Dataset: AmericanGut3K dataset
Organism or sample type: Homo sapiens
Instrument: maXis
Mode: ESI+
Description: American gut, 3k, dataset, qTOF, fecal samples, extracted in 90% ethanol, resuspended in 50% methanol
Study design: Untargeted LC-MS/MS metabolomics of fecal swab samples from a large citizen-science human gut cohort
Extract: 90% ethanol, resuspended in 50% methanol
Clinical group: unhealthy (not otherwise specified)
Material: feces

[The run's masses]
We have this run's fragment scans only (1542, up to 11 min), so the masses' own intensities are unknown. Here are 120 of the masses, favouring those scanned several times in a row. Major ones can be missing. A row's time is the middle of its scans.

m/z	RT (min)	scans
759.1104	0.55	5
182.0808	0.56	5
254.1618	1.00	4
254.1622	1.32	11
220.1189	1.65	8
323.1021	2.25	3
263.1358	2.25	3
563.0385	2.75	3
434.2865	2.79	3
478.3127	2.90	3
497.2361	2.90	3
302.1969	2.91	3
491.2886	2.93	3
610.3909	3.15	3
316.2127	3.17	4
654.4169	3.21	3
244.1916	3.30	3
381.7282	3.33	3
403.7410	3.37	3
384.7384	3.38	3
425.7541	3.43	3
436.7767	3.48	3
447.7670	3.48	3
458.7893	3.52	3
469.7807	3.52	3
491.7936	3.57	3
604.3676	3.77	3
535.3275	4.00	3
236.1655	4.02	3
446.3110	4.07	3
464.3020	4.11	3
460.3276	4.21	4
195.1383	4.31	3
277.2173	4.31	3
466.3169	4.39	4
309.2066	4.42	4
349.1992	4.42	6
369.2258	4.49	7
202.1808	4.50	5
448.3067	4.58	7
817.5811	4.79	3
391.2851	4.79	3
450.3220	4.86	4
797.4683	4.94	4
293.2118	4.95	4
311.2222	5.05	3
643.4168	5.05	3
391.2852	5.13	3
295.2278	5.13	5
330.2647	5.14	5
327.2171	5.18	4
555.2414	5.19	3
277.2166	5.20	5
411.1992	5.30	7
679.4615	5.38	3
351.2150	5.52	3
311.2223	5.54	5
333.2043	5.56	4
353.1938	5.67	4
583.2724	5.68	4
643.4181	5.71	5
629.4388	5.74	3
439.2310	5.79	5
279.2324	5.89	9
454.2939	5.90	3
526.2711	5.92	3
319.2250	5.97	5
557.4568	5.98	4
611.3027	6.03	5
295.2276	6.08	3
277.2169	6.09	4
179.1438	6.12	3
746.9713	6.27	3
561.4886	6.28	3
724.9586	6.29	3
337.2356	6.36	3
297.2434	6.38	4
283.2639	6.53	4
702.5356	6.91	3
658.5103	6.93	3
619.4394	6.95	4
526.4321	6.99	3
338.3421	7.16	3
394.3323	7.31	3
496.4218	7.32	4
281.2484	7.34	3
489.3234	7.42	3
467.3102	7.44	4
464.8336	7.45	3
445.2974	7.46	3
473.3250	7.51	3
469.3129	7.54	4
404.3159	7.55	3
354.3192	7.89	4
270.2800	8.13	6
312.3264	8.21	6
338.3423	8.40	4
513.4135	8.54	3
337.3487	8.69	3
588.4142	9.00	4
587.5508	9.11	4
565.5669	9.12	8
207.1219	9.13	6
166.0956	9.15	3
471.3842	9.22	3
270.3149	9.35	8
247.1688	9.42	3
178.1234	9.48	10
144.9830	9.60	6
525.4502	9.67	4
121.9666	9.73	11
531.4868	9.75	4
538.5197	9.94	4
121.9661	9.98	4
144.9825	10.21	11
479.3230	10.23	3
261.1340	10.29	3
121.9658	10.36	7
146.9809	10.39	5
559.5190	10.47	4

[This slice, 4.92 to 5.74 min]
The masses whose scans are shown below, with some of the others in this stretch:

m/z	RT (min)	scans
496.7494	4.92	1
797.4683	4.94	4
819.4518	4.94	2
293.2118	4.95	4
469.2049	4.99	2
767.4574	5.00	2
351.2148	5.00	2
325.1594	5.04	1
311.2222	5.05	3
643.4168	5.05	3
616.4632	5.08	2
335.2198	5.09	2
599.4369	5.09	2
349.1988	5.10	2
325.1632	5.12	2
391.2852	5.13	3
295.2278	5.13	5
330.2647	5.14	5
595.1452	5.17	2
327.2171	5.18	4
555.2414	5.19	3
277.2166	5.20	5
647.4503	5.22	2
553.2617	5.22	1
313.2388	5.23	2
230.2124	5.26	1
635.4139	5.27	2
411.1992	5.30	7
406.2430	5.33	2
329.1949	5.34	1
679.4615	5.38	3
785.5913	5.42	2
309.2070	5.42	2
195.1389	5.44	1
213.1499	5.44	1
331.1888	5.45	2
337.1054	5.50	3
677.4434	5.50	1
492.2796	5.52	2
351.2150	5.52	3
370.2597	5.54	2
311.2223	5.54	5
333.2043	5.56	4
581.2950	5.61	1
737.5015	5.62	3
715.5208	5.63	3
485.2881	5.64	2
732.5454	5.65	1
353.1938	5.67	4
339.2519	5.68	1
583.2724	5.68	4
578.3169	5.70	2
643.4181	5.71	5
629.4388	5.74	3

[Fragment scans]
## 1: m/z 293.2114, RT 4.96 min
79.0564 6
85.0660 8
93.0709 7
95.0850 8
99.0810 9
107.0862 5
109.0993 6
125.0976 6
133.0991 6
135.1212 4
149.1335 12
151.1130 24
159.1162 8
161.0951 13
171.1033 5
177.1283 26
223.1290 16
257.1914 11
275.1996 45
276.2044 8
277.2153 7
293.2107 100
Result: Ion formula C18H29O3+; adduct and structure open. Confidence 1.00.
Assigned peaks: 293.2107: C18H29O3+ precursor; 275.1996: C18H27O2+ loss of H2O; 257.1914: C18H25O+ loss of 2 H2O; 177.1283: C12H17O+; 159.1162: C12H15+; 151.1130: C10H15O+; 149.1335: C11H17+; 107.0862: C8H11+; 99.0810: C6H11O+; 95.0850: C7H11+; 93.0709: C7H9+

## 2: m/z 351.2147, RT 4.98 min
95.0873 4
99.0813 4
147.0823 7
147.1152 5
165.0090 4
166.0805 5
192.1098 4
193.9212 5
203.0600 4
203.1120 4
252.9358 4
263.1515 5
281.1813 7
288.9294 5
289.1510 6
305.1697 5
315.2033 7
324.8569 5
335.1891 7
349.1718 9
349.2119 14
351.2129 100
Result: Best ion formula, uncertain: C18H32NaO5+. This spectrum alone may not be enough to confirm it.

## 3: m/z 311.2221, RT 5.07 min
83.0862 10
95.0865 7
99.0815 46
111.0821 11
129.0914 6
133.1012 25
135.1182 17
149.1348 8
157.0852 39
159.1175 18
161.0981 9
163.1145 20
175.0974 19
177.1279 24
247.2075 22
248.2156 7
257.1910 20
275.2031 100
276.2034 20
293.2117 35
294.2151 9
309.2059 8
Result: Ion formula C18H31O4+; adduct and structure open. Confidence 0.99.
Assigned peaks: 293.2117: C18H29O3+ loss of H2O; 257.1910: C18H25O+ loss of 3 H2O; 247.2075: C17H27O+ loss of CH2O2 + H2O; 177.1279: C12H17O+; 175.0974: C8H15O4+; 159.1175: C12H15+; 157.0852: C8H13O3+; 133.1012: C10H13+; 129.0914: C7H13O2+; 99.0815: C6H11O+; 95.0865: C7H11+; 83.0862: C6H11+

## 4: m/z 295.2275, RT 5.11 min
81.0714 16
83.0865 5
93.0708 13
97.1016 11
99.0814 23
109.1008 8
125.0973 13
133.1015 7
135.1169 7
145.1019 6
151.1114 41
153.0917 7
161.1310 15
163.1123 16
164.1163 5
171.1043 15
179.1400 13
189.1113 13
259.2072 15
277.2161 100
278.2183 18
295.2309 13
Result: Ion formula C18H31O3+; adduct and structure open. Confidence 1.00.
Assigned peaks: 277.2161: C18H29O2+ loss of H2O; 259.2072: C18H27O+ loss of 2 H2O; 163.1123: C11H15O+; 153.0917: C9H13O2+; 151.1114: C10H15O+; 145.1019: C11H13+; 135.1169: C10H15+; 133.1015: C10H13+; 125.0973: C8H13O+; 109.1008: C8H13+; 99.0814: C6H11O+; 97.1016: C7H13+; 93.0708: C7H9+; 83.0865: C6H11+

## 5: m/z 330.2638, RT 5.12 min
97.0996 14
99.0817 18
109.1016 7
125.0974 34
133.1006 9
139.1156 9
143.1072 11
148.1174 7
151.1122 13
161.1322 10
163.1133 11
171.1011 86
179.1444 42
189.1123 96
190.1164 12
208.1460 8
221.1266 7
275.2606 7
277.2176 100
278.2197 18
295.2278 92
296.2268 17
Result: C18H36NO4+; most likely C18H32O4 as [M+NH4]+. No structure assigned. Confidence 0.96.
Assigned peaks: 295.2278: C18H31O3+ loss of H2O + NH3; 277.2176: C18H29O2+ loss of 2 H2O + NH3; 189.1123: C9H17O4+; 179.1444: C12H19O+; 171.1011: C9H15O3+; 161.1322: C12H17+; 151.1122: C10H15O+; 143.1072: C8H15O2+; 133.1006: C10H13+; 125.0974: C8H13O+; 109.1016: C8H13+

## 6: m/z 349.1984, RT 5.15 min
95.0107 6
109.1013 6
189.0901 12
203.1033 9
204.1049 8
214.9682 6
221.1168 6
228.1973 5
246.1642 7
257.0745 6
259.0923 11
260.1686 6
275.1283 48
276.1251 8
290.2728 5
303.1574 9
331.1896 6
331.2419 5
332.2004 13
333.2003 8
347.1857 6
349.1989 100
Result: Best ion formula, uncertain: C18H30NaO5+. Another ion of the same compound would help confirm this.

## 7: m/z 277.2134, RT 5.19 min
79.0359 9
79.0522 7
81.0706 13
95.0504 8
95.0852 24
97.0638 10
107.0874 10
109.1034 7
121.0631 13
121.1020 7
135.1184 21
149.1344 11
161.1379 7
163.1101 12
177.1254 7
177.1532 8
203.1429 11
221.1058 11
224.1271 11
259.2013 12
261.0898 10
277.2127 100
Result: Best ion formula, uncertain: C16H30NaO2+. Another ion of the same compound would help confirm this.

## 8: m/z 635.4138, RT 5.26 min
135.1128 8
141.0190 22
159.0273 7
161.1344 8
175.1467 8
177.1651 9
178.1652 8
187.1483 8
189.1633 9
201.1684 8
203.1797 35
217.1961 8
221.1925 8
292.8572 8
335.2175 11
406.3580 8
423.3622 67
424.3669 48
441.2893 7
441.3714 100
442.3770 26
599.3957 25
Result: C36H59O9+; most likely C36H58O9 as [M+H]+. No structure assigned. Confidence 0.71.
Assigned peaks: 599.3957: C36H55O7+ loss of 2 H2O; 441.3714: C30H49O2+; 423.3622: C30H47O+; 217.1961: C16H25+; 203.1797: C15H23+; 189.1633: C14H21+; 187.1483: C14H19+; 177.1651: C13H21+; 141.0190: C6H5O4+

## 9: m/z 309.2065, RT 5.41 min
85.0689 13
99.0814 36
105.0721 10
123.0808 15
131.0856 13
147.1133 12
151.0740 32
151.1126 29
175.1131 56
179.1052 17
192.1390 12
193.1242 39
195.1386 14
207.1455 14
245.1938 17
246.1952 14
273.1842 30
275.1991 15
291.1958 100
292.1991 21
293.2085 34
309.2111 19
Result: Tentatively the lipid FA 18:4;O2 (C18H28O4, [M+H]+). A better scan would help confirm this. Confidence 0.54.
Assigned peaks: 291.1958: C18H27O3+ loss of H2O; 273.1842: C18H25O2+ loss of 2 H2O; 195.1386: C12H19O2+; 175.1131: C12H15O+; 151.1126: C10H15O+; 131.0856: C10H11+; 123.0808: C8H11O+; 99.0814: C6H11O+

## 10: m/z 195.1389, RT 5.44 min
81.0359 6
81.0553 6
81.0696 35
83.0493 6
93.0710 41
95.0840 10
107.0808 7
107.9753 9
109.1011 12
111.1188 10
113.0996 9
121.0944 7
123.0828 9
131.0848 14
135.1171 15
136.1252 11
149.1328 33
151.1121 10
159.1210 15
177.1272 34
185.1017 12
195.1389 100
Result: Ion formula C12H19O2+; adduct and structure open. Confidence 1.00.
Assigned peaks: 195.1389: C12H19O2+ precursor; 177.1272: C12H17O+ loss of H2O; 151.1121: C10H15O+ loss of C2H4O; 149.1328: C11H17+ loss of CH2O2; 135.1171: C10H15+ loss of C2H4O2; 131.0848: C10H11+; 109.1011: C8H13+ loss of C4H6O2; 93.0710: C7H9+; 83.0493: C5H7O+; 81.0696: C6H9+

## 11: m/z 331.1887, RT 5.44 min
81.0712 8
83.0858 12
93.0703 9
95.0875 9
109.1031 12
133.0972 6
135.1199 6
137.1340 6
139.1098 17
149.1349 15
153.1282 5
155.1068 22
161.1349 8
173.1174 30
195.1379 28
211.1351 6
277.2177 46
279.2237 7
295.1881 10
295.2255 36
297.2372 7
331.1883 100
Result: Elutes with scan 9, and the two masses fit one molecule, C18H28O4, as [M+H]+ there and [M+Na]+ here. That would make the ion C18H28NaO4+.

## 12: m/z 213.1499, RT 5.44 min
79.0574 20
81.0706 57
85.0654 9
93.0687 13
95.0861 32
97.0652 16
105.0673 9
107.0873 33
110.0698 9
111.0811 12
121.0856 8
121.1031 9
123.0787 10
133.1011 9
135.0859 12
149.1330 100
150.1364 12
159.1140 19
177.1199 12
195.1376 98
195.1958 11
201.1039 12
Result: C12H21O3+; most likely C12H20O3 as [M+H]+. No structure assigned. Confidence 0.71.
Assigned peaks: 195.1376: C12H19O2+ loss of H2O; 149.1330: C11H17+ loss of CH2O2 + H2O; 133.1011: C10H13+; 121.0856: C5H13O3+ loss of C7H8; 111.0811: C7H11O+; 97.0652: C6H9O+; 95.0861: C7H11+; 85.0654: C5H9O+; 81.0706: C6H9+

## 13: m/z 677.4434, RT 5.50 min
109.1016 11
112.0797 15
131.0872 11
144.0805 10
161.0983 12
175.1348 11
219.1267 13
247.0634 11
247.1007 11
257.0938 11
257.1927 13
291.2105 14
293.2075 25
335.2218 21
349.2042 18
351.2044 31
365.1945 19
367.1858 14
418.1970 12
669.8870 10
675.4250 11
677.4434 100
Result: Low-mass fragments fit 144.0805 C10H10N+, 109.1016 C8H13+. No confident formula. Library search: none.

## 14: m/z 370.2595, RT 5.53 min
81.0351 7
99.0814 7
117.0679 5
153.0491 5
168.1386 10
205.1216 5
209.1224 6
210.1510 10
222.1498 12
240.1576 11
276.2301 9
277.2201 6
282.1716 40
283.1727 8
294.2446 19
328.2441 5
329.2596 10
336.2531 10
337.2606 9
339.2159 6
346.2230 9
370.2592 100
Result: Best ion formula, uncertain: C20H36NO5+.

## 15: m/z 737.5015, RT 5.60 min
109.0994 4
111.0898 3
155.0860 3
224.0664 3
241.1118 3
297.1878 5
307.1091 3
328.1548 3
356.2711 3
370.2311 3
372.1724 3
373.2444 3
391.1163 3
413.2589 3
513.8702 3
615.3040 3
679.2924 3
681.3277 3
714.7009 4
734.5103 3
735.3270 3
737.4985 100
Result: Best ion formula, uncertain: C36H74NaO13+. Another ion of the same compound would help confirm this.

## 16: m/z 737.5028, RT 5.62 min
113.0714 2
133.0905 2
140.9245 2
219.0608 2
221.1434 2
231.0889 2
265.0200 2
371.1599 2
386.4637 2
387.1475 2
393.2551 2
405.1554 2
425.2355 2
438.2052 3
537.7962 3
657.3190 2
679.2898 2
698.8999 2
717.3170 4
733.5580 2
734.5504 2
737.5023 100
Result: Ion formula C36H74NaO13+; adduct and structure open. Another ion of the same compound would help confirm this.

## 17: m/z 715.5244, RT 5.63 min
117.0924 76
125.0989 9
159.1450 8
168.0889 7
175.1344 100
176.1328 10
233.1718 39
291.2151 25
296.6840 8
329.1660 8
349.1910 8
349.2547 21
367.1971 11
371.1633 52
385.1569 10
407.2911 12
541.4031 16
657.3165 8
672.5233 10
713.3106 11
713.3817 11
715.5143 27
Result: Ion formula C36H75O13+; adduct and structure open. A better scan would help confirm this.

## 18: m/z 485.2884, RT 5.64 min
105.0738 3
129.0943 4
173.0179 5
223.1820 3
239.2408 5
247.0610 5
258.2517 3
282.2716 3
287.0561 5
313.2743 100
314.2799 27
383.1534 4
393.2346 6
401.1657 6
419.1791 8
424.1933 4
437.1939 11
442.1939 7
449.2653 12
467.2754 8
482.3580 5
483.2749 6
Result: Likely the lipid LPG 16:0 (C22H45O9P, [M+H]+). Confidence 0.74.
Assigned peaks: 467.2754: C22H44O8P+ loss of H2O; 449.2653: C22H42O7P+ loss of 2 H2O; 313.2743: C19H37O3+

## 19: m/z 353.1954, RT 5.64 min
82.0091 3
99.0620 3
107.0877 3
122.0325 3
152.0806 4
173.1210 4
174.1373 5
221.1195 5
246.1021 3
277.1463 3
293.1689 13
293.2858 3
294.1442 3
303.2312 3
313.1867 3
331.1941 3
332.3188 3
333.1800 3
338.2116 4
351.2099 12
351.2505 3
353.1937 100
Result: Best ion formula, uncertain: C17H30NaO6+. A better scan would help confirm this.

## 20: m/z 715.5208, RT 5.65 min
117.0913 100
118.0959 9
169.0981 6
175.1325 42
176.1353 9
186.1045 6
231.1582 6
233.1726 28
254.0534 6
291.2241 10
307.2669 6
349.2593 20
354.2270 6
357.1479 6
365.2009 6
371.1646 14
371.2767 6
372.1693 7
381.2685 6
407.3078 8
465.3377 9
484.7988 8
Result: Likely PPG (12), CC(O)COC(C)COC(C)COC(C)COC(C)COC(C)COC(C)COC(C)COC(C)COC(C)COC(C)COC(C)CO (C36H74O13, [M+H]+). Confidence 0.84. Class: Organooxygen compounds.
Ranked candidates for C36H74O13 [M+H]+: PPG (12), CC(O)COC(C)COC(C)COC(C)COC(C)COC(C)COC(C)COC(C)COC(C)COC(C)COC(C)COC(C)CO 0.84; other 0.16
Assigned peaks: 349.2593: C18H37O6+; 231.1582: C12H23O4+; 175.1325: C9H19O3+; 117.0913: C6H13O2+

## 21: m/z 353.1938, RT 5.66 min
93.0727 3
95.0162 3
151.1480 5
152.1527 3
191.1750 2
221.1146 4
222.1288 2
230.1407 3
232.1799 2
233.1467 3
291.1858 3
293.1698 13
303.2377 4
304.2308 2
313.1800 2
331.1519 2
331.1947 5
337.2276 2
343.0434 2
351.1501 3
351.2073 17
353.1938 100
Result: Best ion formula, uncertain: C17H30NaO6+.

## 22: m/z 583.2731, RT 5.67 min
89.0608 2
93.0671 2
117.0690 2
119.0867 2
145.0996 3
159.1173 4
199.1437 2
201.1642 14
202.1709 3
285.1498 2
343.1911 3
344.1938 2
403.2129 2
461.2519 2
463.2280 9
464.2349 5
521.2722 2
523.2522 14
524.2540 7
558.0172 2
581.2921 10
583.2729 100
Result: C27H44NaO12+; most likely C27H44O12 as [M+Na]+. No structure assigned. Confidence 0.71.
Assigned peaks: 583.2729: C27H44NaO12+ precursor; 523.2522: C25H40NaO10+ loss of C2H4O2; 521.2722: C26H42NaO9+ loss of CH2O3; 463.2280: C23H36NaO8+; 285.1498: C18H21O3+; 201.1642: C15H21+; 159.1173: C12H15+; 119.0867: C9H11+; 89.0608: C4H9O2+

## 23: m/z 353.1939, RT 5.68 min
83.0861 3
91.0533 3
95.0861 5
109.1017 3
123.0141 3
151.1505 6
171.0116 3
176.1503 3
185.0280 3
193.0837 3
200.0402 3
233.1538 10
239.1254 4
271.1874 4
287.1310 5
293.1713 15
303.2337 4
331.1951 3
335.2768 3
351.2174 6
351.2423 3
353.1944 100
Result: Best ion formula, uncertain: C17H30NaO6+.

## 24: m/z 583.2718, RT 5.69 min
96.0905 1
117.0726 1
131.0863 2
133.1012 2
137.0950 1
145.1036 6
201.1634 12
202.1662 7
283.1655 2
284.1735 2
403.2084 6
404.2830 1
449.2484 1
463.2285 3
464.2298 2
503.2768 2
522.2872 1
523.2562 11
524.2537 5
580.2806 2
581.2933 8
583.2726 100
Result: Best ion formula, uncertain: C27H44NaO12+. A better scan would help confirm this. Confidence 0.80.
Assigned peaks: 583.2726: C27H44NaO12+ precursor; 523.2562: C27H39O10+; 463.2285: C23H36NaO8+; 403.2084: C21H32NaO6+; 284.1735: C17H25NaO2+•; 283.1655: C17H24NaO2+; 201.1634: C15H21+; 133.1012: C10H13+; 131.0863: C10H11+

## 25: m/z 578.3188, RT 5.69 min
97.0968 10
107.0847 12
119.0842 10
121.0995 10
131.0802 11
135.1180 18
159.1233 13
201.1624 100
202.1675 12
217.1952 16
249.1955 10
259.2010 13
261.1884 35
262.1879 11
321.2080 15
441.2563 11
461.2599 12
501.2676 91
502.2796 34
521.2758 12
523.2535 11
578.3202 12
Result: Appears at about the same time as scan 22, and together they fit one molecule, C27H44O12, as [M+Na]+ there and [M+NH4]+ here. The ion is then C27H48NO12+.

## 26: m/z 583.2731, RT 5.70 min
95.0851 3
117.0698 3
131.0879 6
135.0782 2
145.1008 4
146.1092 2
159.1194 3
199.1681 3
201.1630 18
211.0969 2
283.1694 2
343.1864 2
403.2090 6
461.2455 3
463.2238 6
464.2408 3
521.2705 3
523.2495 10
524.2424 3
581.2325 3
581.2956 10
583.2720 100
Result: C27H44NaO12+; most likely C27H44O12 as [M+Na]+. No structure assigned. Confidence 0.70.
Assigned peaks: 583.2720: C27H44NaO12+ precursor; 523.2495: C25H40NaO10+ loss of C2H4O2; 521.2705: C26H42NaO9+ loss of CH2O3; 403.2090: C21H32NaO6+; 343.1864: C19H28NaO4+; 283.1694: C19H23O2+; 211.0969: C11H15O4+; 146.1092: C11H14+•; 145.1008: C11H13+; 135.0782: C7H12NaO+; 117.0698: C9H9+; 95.0851: C7H11+

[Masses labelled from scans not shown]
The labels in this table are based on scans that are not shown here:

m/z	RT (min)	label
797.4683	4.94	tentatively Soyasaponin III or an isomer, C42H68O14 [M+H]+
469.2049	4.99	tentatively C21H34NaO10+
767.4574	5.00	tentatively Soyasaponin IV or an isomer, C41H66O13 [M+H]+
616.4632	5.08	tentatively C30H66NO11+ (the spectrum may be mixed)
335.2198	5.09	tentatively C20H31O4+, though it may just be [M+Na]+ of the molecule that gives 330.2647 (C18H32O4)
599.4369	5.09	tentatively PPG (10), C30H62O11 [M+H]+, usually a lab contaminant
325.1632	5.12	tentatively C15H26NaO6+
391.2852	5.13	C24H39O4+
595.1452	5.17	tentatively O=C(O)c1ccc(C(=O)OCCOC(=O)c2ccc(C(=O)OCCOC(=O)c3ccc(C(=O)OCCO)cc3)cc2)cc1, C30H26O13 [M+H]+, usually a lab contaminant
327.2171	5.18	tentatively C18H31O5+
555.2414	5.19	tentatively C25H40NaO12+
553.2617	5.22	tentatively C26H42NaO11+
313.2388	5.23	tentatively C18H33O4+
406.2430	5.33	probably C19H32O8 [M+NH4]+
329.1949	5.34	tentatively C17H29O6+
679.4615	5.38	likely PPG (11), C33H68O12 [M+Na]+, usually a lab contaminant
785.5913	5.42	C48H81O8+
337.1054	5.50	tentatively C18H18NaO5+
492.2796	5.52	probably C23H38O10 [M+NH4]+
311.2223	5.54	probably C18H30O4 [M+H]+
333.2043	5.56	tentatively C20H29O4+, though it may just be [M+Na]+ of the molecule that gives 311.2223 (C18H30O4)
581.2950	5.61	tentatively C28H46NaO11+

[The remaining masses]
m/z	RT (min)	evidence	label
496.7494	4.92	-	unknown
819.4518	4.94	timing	probably [M+Na]+ of the molecule that gives 797.4683 (tentatively Soyasaponin III or an isomer)
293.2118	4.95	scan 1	C18H29O3+
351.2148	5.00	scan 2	tentatively C18H32NaO5+
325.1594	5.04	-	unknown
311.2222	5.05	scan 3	C18H31O4+
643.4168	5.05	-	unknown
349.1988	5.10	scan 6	tentatively C18H30NaO5+
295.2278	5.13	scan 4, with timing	probably [M+H-H2O]+ of the molecule that gives 330.2647 (C18H32O4)
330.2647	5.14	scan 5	probably C18H32O4 [M+NH4]+
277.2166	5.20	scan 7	tentatively C16H30NaO2+
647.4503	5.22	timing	probably [2M+Na]+ of the molecule that gives 330.2647 (C18H32O4)
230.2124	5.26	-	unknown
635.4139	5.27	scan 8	probably C36H58O9 [M+H]+
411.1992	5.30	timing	probably [M+Na]+ of the molecule that gives 406.2430 (C19H32O8)
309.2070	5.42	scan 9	tentatively FA 18:4;O2, C18H28O4 [M+H]+
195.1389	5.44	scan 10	C12H19O2+
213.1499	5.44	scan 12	probably C12H20O3 [M+H]+
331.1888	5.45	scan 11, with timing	probably [M+Na]+ of the molecule that gives 309.2070 (tentatively FA 18:4;O2)
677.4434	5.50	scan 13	unknown
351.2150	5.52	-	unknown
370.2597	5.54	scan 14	tentatively C20H36NO5+
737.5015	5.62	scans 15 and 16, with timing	probably [M+Na]+ of the molecule that gives 715.5208 (likely PPG (12)), usually a lab contaminant
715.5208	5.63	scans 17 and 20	likely PPG (12), C36H74O13 [M+H]+, usually a lab contaminant
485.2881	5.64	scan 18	likely LPG 16:0, C22H45O9P [M+H]+
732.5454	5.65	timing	probably [M+NH4]+ of the molecule that gives 715.5208 (likely PPG (12)), usually a lab contaminant
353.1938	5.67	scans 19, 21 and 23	tentatively C17H30NaO6+
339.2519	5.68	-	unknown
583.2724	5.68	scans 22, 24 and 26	probably C27H44O12 [M+Na]+
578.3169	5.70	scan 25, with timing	probably [M+NH4]+ of the molecule that gives 583.2724 (C27H44O12)
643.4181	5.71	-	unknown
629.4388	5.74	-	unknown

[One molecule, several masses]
- At 4.94 min, 2 masses probably come from one molecule, tentatively Soyasaponin III or an isomer (C42H68O14): 797.4683 [M+H]+ and 819.4518 [M+Na]+.
- At 5.14 min, 3 masses probably come from one molecule, C18H32O4: 330.2647 [M+NH4]+, 295.2278 [M+H-H2O]+ and 647.4503 [2M+Na]+.
- At 5.33 min, 2 masses probably come from one molecule, C19H32O8: 406.2430 [M+NH4]+ and 411.1992 [M+Na]+.
- At 5.42 min, 2 masses probably come from one molecule, tentatively FA 18:4;O2 (C18H28O4): 309.2070 [M+H]+ and 331.1888 [M+Na]+.
- At 5.63 min, 3 masses probably come from one molecule, likely PPG (12) (C36H74O13), usually a lab contaminant: 715.5208 [M+H]+, 737.5015 [M+Na]+ and 732.5454 [M+NH4]+.
- At 5.68 min, 2 masses probably come from one molecule, C27H44O12: 583.2724 [M+Na]+ and 578.3169 [M+NH4]+.